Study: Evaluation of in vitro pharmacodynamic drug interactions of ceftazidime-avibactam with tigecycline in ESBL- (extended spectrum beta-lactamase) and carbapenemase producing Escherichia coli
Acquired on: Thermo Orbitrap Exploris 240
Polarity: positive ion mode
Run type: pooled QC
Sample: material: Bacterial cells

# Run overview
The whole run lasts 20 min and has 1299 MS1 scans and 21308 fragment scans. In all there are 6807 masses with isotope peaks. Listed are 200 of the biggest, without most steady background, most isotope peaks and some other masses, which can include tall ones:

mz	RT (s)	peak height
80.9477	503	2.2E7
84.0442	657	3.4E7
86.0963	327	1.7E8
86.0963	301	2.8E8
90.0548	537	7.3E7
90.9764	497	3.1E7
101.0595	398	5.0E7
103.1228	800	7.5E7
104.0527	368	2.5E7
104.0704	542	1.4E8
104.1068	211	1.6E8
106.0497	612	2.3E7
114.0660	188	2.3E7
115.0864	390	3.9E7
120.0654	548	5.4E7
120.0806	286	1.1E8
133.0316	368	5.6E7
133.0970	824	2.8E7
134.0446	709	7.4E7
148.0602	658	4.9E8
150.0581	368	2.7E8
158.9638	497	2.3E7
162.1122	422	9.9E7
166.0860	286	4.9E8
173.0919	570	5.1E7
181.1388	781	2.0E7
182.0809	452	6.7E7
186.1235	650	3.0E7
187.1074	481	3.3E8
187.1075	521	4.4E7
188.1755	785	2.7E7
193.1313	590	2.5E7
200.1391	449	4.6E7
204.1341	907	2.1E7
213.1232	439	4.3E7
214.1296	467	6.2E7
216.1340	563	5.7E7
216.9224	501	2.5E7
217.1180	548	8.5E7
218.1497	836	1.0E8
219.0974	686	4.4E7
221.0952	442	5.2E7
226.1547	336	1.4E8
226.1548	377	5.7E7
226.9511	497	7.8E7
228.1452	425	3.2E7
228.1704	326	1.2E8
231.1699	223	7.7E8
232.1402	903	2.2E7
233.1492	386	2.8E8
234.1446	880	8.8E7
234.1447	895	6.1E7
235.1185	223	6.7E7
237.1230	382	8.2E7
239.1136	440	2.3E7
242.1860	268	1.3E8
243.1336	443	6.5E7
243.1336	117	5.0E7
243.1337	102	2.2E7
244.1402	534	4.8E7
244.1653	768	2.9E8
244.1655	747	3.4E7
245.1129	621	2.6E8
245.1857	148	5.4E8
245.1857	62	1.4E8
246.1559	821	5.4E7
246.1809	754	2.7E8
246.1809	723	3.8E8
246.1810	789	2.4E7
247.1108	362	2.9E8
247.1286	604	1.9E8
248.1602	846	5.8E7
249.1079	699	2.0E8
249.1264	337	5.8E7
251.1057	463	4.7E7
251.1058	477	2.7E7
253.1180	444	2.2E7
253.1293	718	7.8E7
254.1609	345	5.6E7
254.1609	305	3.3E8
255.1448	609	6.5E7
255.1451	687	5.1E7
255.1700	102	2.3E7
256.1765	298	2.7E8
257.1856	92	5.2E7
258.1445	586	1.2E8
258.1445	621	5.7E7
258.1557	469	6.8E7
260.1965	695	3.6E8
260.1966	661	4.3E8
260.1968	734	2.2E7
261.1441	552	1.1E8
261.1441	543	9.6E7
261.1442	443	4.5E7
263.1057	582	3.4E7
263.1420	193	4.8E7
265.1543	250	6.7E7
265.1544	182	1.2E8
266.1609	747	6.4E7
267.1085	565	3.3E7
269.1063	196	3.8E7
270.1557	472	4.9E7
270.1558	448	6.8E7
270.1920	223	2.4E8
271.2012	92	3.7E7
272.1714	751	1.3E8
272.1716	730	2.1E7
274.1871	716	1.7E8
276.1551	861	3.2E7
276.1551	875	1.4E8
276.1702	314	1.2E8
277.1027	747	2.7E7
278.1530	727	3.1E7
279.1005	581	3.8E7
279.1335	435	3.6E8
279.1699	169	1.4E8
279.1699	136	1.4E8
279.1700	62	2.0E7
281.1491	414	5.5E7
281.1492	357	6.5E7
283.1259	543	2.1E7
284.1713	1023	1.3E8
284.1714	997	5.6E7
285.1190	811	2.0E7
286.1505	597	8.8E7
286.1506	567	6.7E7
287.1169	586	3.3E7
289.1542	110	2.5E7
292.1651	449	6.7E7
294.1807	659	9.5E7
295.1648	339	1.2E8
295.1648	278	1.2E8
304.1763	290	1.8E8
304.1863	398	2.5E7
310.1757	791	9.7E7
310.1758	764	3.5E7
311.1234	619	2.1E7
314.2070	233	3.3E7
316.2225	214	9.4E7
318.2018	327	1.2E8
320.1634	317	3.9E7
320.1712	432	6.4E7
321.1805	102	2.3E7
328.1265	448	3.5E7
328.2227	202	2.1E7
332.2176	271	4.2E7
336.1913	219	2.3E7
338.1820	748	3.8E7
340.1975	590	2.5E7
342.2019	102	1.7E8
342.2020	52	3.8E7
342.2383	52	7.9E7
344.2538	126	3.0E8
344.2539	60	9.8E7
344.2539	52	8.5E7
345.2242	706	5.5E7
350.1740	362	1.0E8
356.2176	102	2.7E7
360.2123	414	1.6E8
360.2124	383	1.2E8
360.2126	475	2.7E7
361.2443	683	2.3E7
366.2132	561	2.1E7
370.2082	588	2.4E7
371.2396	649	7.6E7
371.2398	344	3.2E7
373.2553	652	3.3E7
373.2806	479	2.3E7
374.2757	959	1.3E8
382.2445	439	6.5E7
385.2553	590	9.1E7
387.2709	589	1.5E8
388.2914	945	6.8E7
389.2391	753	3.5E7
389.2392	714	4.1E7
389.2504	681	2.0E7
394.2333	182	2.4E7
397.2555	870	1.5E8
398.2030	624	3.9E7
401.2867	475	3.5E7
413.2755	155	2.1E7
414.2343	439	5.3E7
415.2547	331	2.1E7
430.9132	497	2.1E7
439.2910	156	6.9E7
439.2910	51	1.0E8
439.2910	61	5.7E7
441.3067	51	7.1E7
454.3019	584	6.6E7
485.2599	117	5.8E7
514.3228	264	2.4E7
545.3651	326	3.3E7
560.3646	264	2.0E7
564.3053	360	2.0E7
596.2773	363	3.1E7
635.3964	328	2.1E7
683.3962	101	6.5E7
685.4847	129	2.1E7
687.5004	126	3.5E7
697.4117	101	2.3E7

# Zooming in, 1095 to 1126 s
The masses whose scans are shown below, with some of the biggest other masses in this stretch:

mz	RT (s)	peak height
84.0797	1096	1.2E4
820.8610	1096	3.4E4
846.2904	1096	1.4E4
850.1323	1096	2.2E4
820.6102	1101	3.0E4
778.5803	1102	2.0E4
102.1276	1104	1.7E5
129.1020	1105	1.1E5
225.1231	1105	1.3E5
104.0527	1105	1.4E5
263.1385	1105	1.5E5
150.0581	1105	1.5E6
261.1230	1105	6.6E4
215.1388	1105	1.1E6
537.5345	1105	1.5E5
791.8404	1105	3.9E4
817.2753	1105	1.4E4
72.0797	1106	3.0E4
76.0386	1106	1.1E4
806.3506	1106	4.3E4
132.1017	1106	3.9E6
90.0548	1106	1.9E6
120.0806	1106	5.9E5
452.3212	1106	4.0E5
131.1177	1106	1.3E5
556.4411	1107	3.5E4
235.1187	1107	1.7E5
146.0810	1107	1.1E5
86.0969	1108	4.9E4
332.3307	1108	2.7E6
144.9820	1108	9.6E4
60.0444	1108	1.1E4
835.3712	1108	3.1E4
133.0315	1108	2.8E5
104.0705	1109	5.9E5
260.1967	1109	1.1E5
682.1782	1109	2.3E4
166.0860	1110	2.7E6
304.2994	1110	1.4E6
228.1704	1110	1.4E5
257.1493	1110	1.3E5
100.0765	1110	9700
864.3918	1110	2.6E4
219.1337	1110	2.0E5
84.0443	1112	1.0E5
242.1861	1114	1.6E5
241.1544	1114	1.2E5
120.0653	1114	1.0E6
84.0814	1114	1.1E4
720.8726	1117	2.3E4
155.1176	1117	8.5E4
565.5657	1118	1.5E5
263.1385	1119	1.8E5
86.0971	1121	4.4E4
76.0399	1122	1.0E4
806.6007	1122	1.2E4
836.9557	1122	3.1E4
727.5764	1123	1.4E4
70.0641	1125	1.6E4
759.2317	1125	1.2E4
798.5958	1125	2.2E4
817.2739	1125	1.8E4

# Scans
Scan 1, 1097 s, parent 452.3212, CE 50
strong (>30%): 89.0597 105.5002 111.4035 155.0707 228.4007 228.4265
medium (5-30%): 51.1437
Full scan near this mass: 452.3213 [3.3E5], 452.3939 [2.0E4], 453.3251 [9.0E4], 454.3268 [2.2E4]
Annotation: Composition C22H46NO8+; not identified further. This scan alone may not settle the call. Much of the strong signal is not assigned to this ion.

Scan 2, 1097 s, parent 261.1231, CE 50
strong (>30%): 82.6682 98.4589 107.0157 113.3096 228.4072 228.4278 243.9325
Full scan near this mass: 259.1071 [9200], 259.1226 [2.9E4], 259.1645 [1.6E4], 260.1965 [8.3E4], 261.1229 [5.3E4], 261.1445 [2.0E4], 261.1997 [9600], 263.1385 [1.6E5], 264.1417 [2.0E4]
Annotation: Composition C14H17N2O3+; not identified further. This scan alone may not settle the call. Much of the strong signal is not assigned to this ion.

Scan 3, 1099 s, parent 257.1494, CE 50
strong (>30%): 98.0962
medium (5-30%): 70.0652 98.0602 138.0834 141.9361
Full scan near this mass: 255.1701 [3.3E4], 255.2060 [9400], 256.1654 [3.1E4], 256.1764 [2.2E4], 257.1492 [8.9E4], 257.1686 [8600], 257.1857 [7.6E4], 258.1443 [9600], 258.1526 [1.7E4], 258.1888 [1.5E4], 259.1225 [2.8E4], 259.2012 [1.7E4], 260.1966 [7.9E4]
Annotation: C12H21N2O4+; most likely C12H20N2O4 as [M+H]+. No structure assigned. Class: Carboxylic acids and derivatives. The spectrum may be mixed.
Possible structures for C12H20N2O4 [M+H]+ (probability): 0.10 CCC(C)C(NC(=O)CN1CCCC1=O)C(=O)O; 0.06 CC(C)CC(NC(=O)C1CCCN1C=O)C(=O)O (in silico); 0.05 CCC(C)C(NC(=O)C1CCCN1C=O)C(=O)O (in silico); 0.03 CC(C)CC(NC(=O)CN1CCCC1=O)C(=O)O; 0.76 something else
Fragment ions: 70.0652: C4H8N+; 98.0602: C5H8NO+; 98.0962: C6H12N+

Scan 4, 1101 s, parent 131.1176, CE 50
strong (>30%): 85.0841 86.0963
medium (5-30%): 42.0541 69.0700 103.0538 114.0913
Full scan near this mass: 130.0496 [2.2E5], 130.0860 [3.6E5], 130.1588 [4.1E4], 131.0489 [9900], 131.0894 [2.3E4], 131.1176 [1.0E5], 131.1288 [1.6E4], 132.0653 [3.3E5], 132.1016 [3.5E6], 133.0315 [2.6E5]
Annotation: C6H15N2O+; most likely C6H14N2O as [M+H]+. No structure assigned. Class: Carboxylic acids and derivatives.
Possible structures for C6H14N2O [M+H]+ (probability): 0.45 N-(5-aminopentyl)formamide, NCCCCCNC=O; 0.55 something else
Fragment ions: 69.0700: C5H9+ (CH6N2O lost); 86.0963: C5H12N+ (CH3NO lost); 114.0913: C6H12NO+ (NH3 lost)

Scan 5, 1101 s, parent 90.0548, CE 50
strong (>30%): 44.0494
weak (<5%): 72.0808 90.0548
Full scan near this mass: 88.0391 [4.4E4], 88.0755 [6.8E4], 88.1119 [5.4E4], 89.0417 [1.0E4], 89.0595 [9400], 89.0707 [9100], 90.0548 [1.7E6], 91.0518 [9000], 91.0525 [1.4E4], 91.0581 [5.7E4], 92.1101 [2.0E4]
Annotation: Composition C3H8NO2+; not identified further.
Possible structures for C3H7NO2 [M+H]+ (probability): 0.34 Alanine, CC(N)C(=O)O; 0.66 something else
Fragment ions: 44.0494: C2H6N+ (CH2O2 lost); 90.0548: C3H8NO2+ (precursor)

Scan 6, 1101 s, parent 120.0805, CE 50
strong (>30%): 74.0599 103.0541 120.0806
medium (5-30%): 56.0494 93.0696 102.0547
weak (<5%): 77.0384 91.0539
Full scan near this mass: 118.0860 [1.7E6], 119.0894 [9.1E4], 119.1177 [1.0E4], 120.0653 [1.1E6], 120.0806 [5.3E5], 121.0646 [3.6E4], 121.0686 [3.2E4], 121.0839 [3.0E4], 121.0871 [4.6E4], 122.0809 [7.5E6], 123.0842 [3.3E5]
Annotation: Composition C8H10N+; not identified further. Possibly formed in the source.
Fragment ions: 56.0494: C3H6N+ (C5H4 lost); 77.0384: C6H5+ (C2H5N lost); 91.0539: C7H7+ (CH3N lost); 93.0696: C7H9+ (HCN lost); 103.0541: C8H7+ (NH3 lost); 120.0806: C8H10N+ (precursor)

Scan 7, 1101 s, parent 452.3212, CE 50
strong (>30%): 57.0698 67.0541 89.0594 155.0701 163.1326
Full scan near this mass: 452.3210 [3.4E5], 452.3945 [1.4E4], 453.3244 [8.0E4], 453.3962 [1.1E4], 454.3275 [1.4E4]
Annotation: Tentatively Bis[2-(2-butoxyethoxy)ethyl] hexandioate, CCCCOCCOCCOC(=O)CCCCC(=O)OCCOCCOCCCC (C22H42O8, [M+NH4]+).
Possible structures for C22H42O8 [M+NH4]+ (probability): 0.53 Bis[2-(2-butoxyethoxy)ethyl] hexandioate, CCCCOCCOCCOC(=O)CCCCC(=O)OCCOCCOCCCC; 0.47 something else
Fragment ions: 57.0698: C4H9+; 67.0541: C5H7+; 89.0594: C4H9O2+; 155.0701: C8H11O3+; 163.1326: C8H19O3+

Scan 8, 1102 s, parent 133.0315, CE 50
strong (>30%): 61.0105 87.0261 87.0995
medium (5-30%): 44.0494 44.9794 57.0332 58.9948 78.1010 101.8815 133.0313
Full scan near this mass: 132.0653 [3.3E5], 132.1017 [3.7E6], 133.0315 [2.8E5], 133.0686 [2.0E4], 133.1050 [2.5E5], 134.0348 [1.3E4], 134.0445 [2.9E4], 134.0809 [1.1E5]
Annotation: C5H9O2S+; most likely C5H8O2S as [M+H]+. No structure assigned. The spectrum may be mixed.
Possible structures for C5H8O2S [M+H]+ (probability): 0.19 3-methylsulfanyloxolan-2-one, CSC1CCOC1=O; 0.81 something else
Fragment ions: 44.9794: CHS+ (C4H8O2 lost); 57.0332: C3H5O+ (C2H4OS lost); 58.9948: C2H3S+ (C3H6O2 lost); 61.0105: C2H5S+ (C3H4O2 lost); 87.0261: C4H7S+ (CH2O2 lost); 133.0313: C5H9O2S+ (precursor)

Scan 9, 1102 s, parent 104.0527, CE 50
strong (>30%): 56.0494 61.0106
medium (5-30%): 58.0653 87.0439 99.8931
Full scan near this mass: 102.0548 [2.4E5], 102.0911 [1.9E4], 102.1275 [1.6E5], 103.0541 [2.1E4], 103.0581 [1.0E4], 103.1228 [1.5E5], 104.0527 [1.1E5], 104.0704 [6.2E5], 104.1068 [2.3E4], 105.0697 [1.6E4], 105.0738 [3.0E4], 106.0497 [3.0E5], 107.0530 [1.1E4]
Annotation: Composition C4H10NS+; not identified further. Possibly formed in the source.
Fragment ions: 56.0494: C3H6N+ (CH4S lost); 58.0653: C3H8N+ (CH2S lost); 61.0106: C2H5S+ (C2H5N lost)

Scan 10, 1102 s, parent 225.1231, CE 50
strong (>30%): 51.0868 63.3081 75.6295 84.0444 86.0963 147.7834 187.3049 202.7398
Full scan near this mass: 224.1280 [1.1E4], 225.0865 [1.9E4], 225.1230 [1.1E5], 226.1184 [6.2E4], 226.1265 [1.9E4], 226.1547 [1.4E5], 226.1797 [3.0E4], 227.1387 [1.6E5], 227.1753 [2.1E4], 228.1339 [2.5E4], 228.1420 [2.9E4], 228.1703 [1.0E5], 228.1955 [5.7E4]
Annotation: Composition C11H17N2O3+; not identified further. Much of the strong signal is not assigned to this ion.

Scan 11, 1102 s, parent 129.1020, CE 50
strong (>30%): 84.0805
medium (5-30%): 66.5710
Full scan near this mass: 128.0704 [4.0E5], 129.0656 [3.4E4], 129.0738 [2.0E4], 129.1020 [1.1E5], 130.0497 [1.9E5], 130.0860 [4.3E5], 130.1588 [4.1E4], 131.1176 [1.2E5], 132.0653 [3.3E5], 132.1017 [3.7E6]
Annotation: C6H13N2O+; most likely C6H12N2O as [M+H]+. No structure assigned. Class: Carboxylic acids and derivatives. This scan alone may not settle the call.
Fragment ions: 84.0805: C5H10N+ (CH3NO lost)

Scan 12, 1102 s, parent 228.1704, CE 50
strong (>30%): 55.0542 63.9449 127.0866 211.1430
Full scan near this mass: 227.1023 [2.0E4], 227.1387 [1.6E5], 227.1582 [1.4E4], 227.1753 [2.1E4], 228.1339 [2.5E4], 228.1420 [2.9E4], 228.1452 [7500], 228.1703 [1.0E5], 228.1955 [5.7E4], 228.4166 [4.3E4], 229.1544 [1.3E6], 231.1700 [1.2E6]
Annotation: C11H22N3O2+; most likely C11H21N3O2 as [M+H]+. No structure assigned. The spectrum may be mixed.
Fragment ions: 55.0542: C4H7+; 127.0866: C6H11N2O+; 211.1430: C11H19N2O2+ (NH3 lost)

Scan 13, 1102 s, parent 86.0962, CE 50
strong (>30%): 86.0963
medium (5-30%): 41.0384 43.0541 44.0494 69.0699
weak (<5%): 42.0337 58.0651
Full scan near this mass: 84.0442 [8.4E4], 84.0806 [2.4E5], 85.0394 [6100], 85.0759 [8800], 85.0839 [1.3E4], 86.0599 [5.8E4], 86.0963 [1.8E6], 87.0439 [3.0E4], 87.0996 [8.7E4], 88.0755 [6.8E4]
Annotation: Composition C5H12N+; not identified further.
Fragment ions: 41.0384: C3H5+ (C2H7N lost); 42.0337: C2H4N+ (C3H8 lost); 43.0541: C3H7+ (C2H5N lost); 44.0494: C2H6N+ (C3H6 lost); 58.0651: C3H8N+ (C2H4 lost); 69.0699: C5H9+ (NH3 lost); 86.0963: C5H12N+ (precursor)

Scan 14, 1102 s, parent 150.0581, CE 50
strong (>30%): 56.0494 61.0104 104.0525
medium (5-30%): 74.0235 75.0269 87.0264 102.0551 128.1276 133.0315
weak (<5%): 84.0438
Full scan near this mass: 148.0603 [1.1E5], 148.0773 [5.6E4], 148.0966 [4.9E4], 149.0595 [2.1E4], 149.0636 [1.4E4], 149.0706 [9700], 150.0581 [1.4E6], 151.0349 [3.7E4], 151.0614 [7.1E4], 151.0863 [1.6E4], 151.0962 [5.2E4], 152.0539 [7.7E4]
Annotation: Level 2: Methionine | C5H11NO2S | [M+H]+ | CSCCC(N)C(=O)O. (Organic acids and derivatives > Carboxylic acids and derivatives).
Fragment ions: 56.0494: C3H6N+ (C2H6O2S lost); 61.0104: C2H5S+ (C3H7NO2 lost); 75.0269: C3H7S+ (C2H5NO2 lost); 84.0438: C4H6NO+; 87.0264: C4H7S+ (CH5NO2 lost); 102.0551: C4H8NO2+ (CH4S lost); 104.0525: C4H10NS+ (CH2O2 lost); 133.0315: C5H9O2S+ (NH3 lost)

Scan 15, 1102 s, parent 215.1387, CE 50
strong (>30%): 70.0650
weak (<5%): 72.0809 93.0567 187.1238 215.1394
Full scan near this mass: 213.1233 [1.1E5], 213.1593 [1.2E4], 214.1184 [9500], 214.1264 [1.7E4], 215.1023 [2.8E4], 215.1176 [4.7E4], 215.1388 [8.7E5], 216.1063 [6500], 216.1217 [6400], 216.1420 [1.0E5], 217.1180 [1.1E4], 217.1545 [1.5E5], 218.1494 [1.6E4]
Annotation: C10H19N2O3+; most likely C10H18N2O3 as [M+H]+. No structure assigned. Class: Carboxylic acids and derivatives.
Possible structures for C10H18N2O3 [M+H]+ (probability): 0.41 H-Pro-Val-OH, CC(C)C(NC(=O)C1CCCN1)C(=O)O; 0.59 something else
Fragment ions: 70.0650: C4H8N+; 215.1394: C10H19N2O3+ (precursor)

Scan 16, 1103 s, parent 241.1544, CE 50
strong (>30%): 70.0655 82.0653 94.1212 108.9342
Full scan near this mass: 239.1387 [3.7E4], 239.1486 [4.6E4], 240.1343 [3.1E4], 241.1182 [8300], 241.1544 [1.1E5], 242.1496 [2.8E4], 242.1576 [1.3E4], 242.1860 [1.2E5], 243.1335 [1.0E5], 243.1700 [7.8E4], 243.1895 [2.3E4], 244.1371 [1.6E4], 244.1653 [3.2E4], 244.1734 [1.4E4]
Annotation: Composition C12H21N2O3+; not identified further.
Fragment ions: 70.0655: C4H8N+; 82.0653: C5H8N+

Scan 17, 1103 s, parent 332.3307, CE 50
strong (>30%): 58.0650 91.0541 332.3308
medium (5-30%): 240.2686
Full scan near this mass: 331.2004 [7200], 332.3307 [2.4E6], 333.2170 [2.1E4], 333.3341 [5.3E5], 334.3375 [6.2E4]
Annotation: Benzyl-dimethyl-tetradecylammonium, CCCCCCCCCCCCCC[N+](C)(C)Cc1ccccc1 or a close isomer (C23H42N, [M]+). Class: Benzene and substituted derivatives.
Fragment ions: 58.0650: C3H8N+; 91.0541: C7H7+; 240.2686: C16H34N+ (C7H8 lost); 332.3308: C23H42N+ (precursor)

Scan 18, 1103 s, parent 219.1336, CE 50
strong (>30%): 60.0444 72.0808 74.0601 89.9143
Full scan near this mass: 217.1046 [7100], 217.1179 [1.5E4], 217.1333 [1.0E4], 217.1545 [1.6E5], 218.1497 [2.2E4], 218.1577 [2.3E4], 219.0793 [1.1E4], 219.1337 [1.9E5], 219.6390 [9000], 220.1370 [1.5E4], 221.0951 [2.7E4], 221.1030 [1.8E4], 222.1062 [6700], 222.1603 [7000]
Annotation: Composition C9H19N2O4+; not identified further.
Fragment ions: 60.0444: C2H6NO+; 72.0808: C4H10N+; 74.0601: C3H8NO+

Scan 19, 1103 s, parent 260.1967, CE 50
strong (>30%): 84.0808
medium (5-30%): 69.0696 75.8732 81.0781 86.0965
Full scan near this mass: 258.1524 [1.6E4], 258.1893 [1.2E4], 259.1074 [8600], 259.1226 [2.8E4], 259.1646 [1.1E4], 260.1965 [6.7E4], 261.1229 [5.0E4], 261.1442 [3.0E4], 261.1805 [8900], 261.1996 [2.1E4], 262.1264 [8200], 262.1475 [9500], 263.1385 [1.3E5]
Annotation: C12H26N3O3+; most likely C12H25N3O3 as [M+H]+. No structure assigned. Class: Carboxylic acids and derivatives.
Possible structures for C12H25N3O3 [M+H]+ (probability): 0.10 H-Lys-Leu-OH, CC(C)CC(NC(=O)C(N)CCCCN)C(=O)O; 0.04 leucyllysine, CC(C)CC(N)C(=O)NC(CCCCN)C(=O)O; 0.86 something else
Fragment ions: 69.0696: C5H9+; 84.0808: C5H10N+; 86.0965: C5H12N+

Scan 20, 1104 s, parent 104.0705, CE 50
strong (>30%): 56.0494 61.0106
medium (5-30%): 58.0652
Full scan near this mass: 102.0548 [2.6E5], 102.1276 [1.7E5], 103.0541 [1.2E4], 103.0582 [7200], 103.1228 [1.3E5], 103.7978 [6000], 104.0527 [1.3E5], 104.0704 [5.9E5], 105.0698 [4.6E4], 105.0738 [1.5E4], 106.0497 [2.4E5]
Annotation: C4H10NO2+; most likely C4H9NO2 as [M+H]+. No structure assigned.
Possible structures for C4H9NO2 [M+H]+ (probability): 0.11 (3-aminooxetan-3-yl)methanol, NC1(CO)COC1; 0.89 something else
Fragment ions: 56.0494: C3H6N+ (CH4O2 lost); 58.0652: C3H8N+ (CH2O2 lost)

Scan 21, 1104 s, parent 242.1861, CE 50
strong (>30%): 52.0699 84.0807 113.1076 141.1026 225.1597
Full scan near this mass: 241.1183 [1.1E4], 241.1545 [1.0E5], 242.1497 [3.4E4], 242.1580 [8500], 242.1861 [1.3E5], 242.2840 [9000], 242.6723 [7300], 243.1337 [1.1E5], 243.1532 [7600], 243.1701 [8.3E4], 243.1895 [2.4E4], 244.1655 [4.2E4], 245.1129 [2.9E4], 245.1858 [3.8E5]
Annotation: C12H24N3O2+; most likely C12H23N3O2 as [M+H]+. No structure assigned.
Fragment ions: 84.0807: C5H10N+; 113.1076: C6H13N2+; 141.1026: C7H13N2O+; 225.1597: C12H21N2O2+ (NH3 lost)

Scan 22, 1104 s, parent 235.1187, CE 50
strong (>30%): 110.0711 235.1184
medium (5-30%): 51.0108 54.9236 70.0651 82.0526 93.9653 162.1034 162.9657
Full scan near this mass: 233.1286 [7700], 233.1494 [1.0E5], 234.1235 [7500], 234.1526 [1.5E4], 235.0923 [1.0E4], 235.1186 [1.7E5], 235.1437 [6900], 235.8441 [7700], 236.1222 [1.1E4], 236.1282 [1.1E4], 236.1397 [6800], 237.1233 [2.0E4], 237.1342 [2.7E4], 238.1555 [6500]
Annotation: Composition C11H15N4O2+; not identified further. Class: Carboxylic acids and derivatives.
Fragment ions: 51.0108: C3HN+•; 70.0651: C4H8N+; 110.0711: C5H8N3+; 235.1184: C11H15N4O2+ (precursor)

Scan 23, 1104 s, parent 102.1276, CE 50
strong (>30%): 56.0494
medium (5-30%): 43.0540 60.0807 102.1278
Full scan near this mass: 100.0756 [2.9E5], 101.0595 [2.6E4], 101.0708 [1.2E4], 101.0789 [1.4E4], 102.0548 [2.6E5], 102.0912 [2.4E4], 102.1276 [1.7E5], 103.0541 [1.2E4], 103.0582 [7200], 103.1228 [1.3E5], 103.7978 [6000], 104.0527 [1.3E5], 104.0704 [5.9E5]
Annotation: C6H16N+; most likely C6H15N as [M+H]+. No structure assigned. The spectrum may be mixed.

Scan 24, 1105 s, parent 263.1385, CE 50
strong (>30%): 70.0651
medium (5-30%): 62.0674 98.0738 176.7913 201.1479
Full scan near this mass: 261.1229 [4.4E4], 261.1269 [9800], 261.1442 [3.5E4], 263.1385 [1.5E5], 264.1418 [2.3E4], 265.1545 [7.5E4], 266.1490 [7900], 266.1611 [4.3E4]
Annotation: Best ion formula, uncertain: C14H19N2O3+.
Possible structures for C14H18N2O3 [M+H]+ (probability): 0.15 Prolylyphenylalanine, O=C(O)C(Cc1ccccc1)NC(=O)C1CCCN1; 0.85 something else
Fragment ions: 70.0651: C4H8N+

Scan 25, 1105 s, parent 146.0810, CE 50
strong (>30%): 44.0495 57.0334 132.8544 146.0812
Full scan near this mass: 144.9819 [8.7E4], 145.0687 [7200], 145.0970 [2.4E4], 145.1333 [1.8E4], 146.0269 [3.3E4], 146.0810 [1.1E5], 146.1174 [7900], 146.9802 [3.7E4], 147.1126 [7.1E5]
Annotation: Composition C6H12NO3+; not identified further.
Fragment ions: 44.0495: C2H6N+; 57.0334: C3H5O+ (C3H7NO2 lost); 146.0812: C6H12NO3+ (precursor)

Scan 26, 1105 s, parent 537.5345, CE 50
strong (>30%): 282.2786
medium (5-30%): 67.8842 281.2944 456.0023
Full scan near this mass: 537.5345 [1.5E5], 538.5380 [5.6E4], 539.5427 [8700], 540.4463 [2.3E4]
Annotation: Composition C34H69N2O2+; not identified further. Class: Fatty Acyls.
Possible structures for C34H68N2O2 [M+H]+ (probability): 0.44 N-[2-(hexadecanoylamino)ethyl]hexadecanamide, CCCCCCCCCCCCCCCC(=O)NCCNC(=O)CCCCCCCCCCCCCCC; 0.08 2-hexyl-N-[2-(2-hexyldecanoylamino)ethyl]decanamide, CCCCCCCCC(CCCCCC)C(=O)NCCNC(=O)C(CCCCCC)CCCCCCCC; 0.48 something else
Fragment ions: 281.2944: C18H37N2+; 282.2786: C18H36NO+

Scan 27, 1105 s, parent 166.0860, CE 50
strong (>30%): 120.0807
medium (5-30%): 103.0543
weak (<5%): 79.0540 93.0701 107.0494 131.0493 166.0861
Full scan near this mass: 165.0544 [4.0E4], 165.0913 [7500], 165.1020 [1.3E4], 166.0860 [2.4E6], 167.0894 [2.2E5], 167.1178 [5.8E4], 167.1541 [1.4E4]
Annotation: Level 2: Phenylalanine | C9H11NO2 | [M+H]+ | O=C(O)C(N)Cc1ccccc1. Belongs to Organic acids and derivatives / Carboxylic acids and derivatives.
Fragment ions: 79.0540: C6H7+ (C3H5NO2 lost); 93.0701: C7H9+ (C2H3NO2 lost); 103.0543: C8H7+ (CH5NO2 lost); 107.0494: C7H7O+ (C2H5NO lost); 120.0807: C8H10N+ (CH2O2 lost); 131.0493: C9H7O+ (H2O + NH3 lost); 166.0861: C9H12NO2+ (precursor)

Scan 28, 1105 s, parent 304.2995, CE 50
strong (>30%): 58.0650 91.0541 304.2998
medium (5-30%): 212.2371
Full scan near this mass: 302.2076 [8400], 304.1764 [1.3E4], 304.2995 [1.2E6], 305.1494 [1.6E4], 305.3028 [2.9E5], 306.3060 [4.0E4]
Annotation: Benzododecinium, CCCCCCCCCCCC[N+](C)(C)Cc1ccccc1 or a close isomer (C21H38N, [M]+). Class: Benzene and substituted derivatives.
Fragment ions: 58.0650: C3H8N+; 91.0541: C7H7+; 212.2371: C14H30N+ (C7H8 lost); 304.2998: C21H38N+ (precursor)

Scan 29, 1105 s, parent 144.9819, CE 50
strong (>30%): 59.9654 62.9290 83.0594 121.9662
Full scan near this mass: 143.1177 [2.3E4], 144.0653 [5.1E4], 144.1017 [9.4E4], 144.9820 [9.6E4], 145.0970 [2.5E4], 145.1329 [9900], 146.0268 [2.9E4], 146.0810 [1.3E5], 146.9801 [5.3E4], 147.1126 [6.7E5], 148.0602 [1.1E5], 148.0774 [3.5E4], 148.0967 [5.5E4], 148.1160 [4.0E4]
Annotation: Reads as inorganic or metal-containing ion.

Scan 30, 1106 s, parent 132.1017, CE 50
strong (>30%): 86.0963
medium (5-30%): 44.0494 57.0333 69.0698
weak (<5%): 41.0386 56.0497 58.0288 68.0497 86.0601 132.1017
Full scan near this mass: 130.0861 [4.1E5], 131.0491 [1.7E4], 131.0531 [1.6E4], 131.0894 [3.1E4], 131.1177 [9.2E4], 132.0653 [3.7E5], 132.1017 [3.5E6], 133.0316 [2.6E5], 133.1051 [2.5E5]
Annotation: Formula C6H13NO2, ion [M+H]+. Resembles Leucine (CC(C)CC(N)C(=O)O) but not peak for peak; possibly an isomer. Alternative with the same formula: Norleucine (CCCCC(N)C(=O)O). Compound class: Carboxylic acids and derivatives.
Fragment ions: 41.0386: C3H5+ (C3H9NO2 lost); 44.0494: C2H6N+ (C4H8O2 lost); 69.0698: C5H9+ (CH5NO2 lost); 86.0963: C5H12N+ (CH2O2 lost); 132.1017: C6H14NO2+ (precursor)

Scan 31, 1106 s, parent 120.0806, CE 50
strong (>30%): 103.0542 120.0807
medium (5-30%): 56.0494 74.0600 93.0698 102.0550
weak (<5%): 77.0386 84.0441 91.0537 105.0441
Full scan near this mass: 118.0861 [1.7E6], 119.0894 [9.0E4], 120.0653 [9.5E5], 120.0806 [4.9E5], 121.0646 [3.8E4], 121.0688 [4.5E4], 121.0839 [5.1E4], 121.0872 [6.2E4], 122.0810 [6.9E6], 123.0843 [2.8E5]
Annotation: Composition C8H10N+; not identified further. Possibly formed in the source.
Fragment ions: 56.0494: C3H6N+ (C5H4 lost); 77.0386: C6H5+ (C2H5N lost); 91.0537: C7H7+ (CH3N lost); 93.0698: C7H9+ (HCN lost); 103.0542: C8H7+ (NH3 lost); 120.0807: C8H10N+ (precursor)

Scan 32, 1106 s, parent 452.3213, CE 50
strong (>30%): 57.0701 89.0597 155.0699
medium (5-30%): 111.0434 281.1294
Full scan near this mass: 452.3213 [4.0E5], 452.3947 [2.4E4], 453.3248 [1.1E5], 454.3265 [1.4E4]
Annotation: Tentatively Bis[2-(2-butoxyethoxy)ethyl] hexandioate, CCCCOCCOCCOC(=O)CCCCC(=O)OCCOCCOCCCC (C22H42O8, [M+NH4]+).
Possible structures for C22H42O8 [M+NH4]+ (probability): 0.50 Bis[2-(2-butoxyethoxy)ethyl] hexandioate, CCCCOCCOCCOC(=O)CCCCC(=O)OCCOCCOCCCC; 0.04 bis[2-[2-(2-methylpropoxy)ethoxy]ethyl] hexanedioate, CC(C)COCCOCCOC(=O)CCCCC(=O)OCCOCCOCC(C)C; 0.46 something else
Fragment ions: 57.0701: C4H9+; 89.0597: C4H9O2+; 111.0434: C6H7O2+; 155.0699: C8H11O3+

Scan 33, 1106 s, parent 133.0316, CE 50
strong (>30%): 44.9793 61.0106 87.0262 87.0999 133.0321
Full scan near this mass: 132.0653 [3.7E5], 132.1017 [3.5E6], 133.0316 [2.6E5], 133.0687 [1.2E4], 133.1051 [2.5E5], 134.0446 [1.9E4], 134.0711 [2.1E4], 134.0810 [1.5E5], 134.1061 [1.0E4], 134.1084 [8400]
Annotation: C5H9O2S+; most likely C5H8O2S as [M+H]+. No structure assigned. The spectrum may be mixed.
Possible structures for C5H8O2S [M+H]+ (probability): 0.19 3-methylsulfanyloxolan-2-one, CSC1CCOC1=O; 0.81 something else
Fragment ions: 44.9793: CHS+ (C4H8O2 lost); 61.0106: C2H5S+ (C3H4O2 lost); 87.0262: C4H7S+ (CH2O2 lost); 133.0321: C5H9O2S+ (precursor)

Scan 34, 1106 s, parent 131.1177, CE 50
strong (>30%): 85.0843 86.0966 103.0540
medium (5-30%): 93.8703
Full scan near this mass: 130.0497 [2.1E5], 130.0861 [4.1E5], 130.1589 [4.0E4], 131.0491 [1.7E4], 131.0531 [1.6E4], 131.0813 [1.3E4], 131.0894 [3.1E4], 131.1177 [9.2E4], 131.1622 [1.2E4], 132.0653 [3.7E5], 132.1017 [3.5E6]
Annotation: C6H15N2O+; most likely C6H14N2O as [M+H]+. No structure assigned. Much of the strong signal is not assigned to this ion.

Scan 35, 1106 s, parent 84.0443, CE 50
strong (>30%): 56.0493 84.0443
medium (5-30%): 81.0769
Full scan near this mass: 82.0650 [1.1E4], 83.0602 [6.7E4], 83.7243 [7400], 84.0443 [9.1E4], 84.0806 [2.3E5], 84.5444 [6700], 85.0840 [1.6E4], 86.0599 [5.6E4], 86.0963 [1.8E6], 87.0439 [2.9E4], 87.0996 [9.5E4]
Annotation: C4H6NO+; most likely C4H5NO as [M+H]+. No structure assigned. This scan alone may not settle the call. The spectrum may be mixed.
Fragment ions: 56.0493: C3H6N+ (CO lost); 84.0443: C4H6NO+ (precursor)

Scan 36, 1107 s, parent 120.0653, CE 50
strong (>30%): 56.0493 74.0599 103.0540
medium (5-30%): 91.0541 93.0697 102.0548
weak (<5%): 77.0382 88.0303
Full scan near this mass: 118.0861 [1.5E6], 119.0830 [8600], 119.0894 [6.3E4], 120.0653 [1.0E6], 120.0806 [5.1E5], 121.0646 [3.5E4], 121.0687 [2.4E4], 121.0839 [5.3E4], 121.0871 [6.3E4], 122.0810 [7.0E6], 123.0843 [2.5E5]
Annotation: Composition C4H10NO3+; not identified further.

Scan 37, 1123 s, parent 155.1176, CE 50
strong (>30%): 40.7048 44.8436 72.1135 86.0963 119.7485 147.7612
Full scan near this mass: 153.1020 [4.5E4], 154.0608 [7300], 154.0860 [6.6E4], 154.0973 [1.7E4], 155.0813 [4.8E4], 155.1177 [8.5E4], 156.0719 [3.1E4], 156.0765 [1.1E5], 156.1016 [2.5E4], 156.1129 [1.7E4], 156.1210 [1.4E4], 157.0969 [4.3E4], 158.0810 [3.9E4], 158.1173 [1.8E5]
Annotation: Composition C8H15N2O+; not identified further. This scan alone may not settle the call. Much of the strong signal is not assigned to this ion.

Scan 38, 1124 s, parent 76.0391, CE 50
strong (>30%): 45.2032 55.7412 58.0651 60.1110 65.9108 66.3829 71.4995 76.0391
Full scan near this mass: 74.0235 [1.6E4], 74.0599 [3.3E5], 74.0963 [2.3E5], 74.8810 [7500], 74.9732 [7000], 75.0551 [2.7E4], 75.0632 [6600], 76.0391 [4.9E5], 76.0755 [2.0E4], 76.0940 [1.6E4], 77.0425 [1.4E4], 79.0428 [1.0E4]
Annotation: Best ion formula, uncertain: C2H6NO2+. This scan alone may not settle the call. Much of the strong signal is not assigned to this ion.

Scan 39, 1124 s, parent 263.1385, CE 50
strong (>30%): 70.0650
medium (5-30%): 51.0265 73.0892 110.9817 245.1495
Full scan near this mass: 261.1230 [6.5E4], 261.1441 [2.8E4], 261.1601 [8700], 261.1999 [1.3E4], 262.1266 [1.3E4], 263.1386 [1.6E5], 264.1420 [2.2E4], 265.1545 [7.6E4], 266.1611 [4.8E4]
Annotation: Best ion formula, uncertain: C14H19N2O3+.
Fragment ions: 70.0650: C4H8N+

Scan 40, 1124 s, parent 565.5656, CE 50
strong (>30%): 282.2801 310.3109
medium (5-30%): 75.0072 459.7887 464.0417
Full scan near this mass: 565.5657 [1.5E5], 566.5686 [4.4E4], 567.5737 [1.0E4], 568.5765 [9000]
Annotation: Composition C36H73N2O2+; not identified further.

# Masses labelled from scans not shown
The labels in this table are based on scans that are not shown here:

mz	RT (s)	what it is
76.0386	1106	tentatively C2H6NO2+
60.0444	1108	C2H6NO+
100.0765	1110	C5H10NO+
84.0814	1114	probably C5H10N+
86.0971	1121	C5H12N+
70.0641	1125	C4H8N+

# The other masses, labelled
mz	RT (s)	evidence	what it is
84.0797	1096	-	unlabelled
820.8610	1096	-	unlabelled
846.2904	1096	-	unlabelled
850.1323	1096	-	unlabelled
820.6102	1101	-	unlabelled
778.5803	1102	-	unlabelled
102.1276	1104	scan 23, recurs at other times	probably C6H15N [M+H]+ (the spectrum may be mixed) (perhaps background, or a peak's tail)
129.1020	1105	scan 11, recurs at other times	probably C6H12N2O [M+H]+ (perhaps background, or a peak's tail)
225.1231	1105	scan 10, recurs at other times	probably C11H17N2O3+ (the spectrum may be mixed) (perhaps background, or a peak's tail)
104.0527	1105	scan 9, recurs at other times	C4H10NS+ (perhaps background, or a peak's tail)
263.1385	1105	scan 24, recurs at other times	tentatively C14H19N2O3+ (perhaps background, or a peak's tail)
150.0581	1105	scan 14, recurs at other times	putatively Methionine, C5H11NO2S [M+H]+ (perhaps background, or a peak's tail)
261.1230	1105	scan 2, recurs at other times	probably C14H17N2O3+ (the spectrum may be mixed) (perhaps background, or a peak's tail)
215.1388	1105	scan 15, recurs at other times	probably C10H18N2O3 [M+H]+ (perhaps background, or a peak's tail)
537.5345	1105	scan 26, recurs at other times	C34H69N2O2+ (perhaps background, or a peak's tail)
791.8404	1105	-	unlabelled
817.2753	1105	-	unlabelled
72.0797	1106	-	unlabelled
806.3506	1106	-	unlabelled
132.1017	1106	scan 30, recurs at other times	tentatively Leucine or an isomer, C6H13NO2 [M+H]+ (perhaps background, or a peak's tail)
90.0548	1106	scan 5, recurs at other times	C3H8NO2+ (perhaps background, or a peak's tail)
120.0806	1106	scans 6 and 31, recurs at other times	C8H10N+ (perhaps background, or a peak's tail)
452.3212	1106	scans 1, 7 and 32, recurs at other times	tentatively Bis[2-(2-butoxyethoxy)ethyl] hexandioate, C22H42O8 [M+NH4]+, usually a lab contaminant (perhaps background, or a peak's tail)
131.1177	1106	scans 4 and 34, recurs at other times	probably C6H14N2O [M+H]+ (perhaps background, or a peak's tail)
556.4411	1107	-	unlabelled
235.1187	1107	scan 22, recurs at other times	C11H15N4O2+ (perhaps background, or a peak's tail)
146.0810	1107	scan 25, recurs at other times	C6H12NO3+ (perhaps background, or a peak's tail)
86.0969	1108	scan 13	C5H12N+
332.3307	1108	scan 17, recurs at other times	Benzyl-dimethyl-tetradecylammonium or an isomer, C23H42N [M]+, usually a lab contaminant (perhaps background, or a peak's tail)
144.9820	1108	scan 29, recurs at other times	probably an inorganic or metal-containing ion (perhaps background, or a peak's tail)
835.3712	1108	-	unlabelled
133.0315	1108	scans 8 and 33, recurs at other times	probably C5H8O2S [M+H]+ (the spectrum may be mixed) (perhaps background, or a peak's tail)
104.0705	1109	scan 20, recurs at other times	probably C4H9NO2 [M+H]+ (perhaps background, or a peak's tail)
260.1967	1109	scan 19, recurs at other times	probably C12H25N3O3 [M+H]+ (perhaps background, or a peak's tail)
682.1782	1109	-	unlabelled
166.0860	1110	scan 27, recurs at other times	putatively Phenylalanine, C9H11NO2 [M+H]+ (perhaps background, or a peak's tail)
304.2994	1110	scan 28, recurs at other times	Benzododecinium or an isomer, C21H38N [M]+, usually a lab contaminant (perhaps background, or a peak's tail)
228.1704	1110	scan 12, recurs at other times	probably C11H21N3O2 [M+H]+ (the spectrum may be mixed) (perhaps background, or a peak's tail)
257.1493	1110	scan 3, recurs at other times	probably C12H20N2O4 [M+H]+ (the spectrum may be mixed) (perhaps background, or a peak's tail)
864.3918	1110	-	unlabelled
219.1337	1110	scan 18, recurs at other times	C9H19N2O4+ (perhaps background, or a peak's tail)
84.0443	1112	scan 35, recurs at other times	probably C4H5NO [M+H]+ (the spectrum may be mixed) (perhaps background, or a peak's tail)
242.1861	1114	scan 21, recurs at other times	probably C12H23N3O2 [M+H]+ (perhaps background, or a peak's tail)
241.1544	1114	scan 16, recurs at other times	C12H21N2O3+ (perhaps background, or a peak's tail)
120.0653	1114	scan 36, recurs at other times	probably C4H10NO3+ (perhaps background, or a peak's tail)
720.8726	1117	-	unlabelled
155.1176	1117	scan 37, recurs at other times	probably C8H15N2O+ (the spectrum may be mixed) (perhaps background, or a peak's tail)
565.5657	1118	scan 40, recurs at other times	probably C36H73N2O2+ (perhaps background, or a peak's tail)
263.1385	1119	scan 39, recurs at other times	tentatively C14H19N2O3+ (perhaps background, or a peak's tail)
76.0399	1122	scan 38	tentatively C2H6NO2+ (the spectrum may be mixed)
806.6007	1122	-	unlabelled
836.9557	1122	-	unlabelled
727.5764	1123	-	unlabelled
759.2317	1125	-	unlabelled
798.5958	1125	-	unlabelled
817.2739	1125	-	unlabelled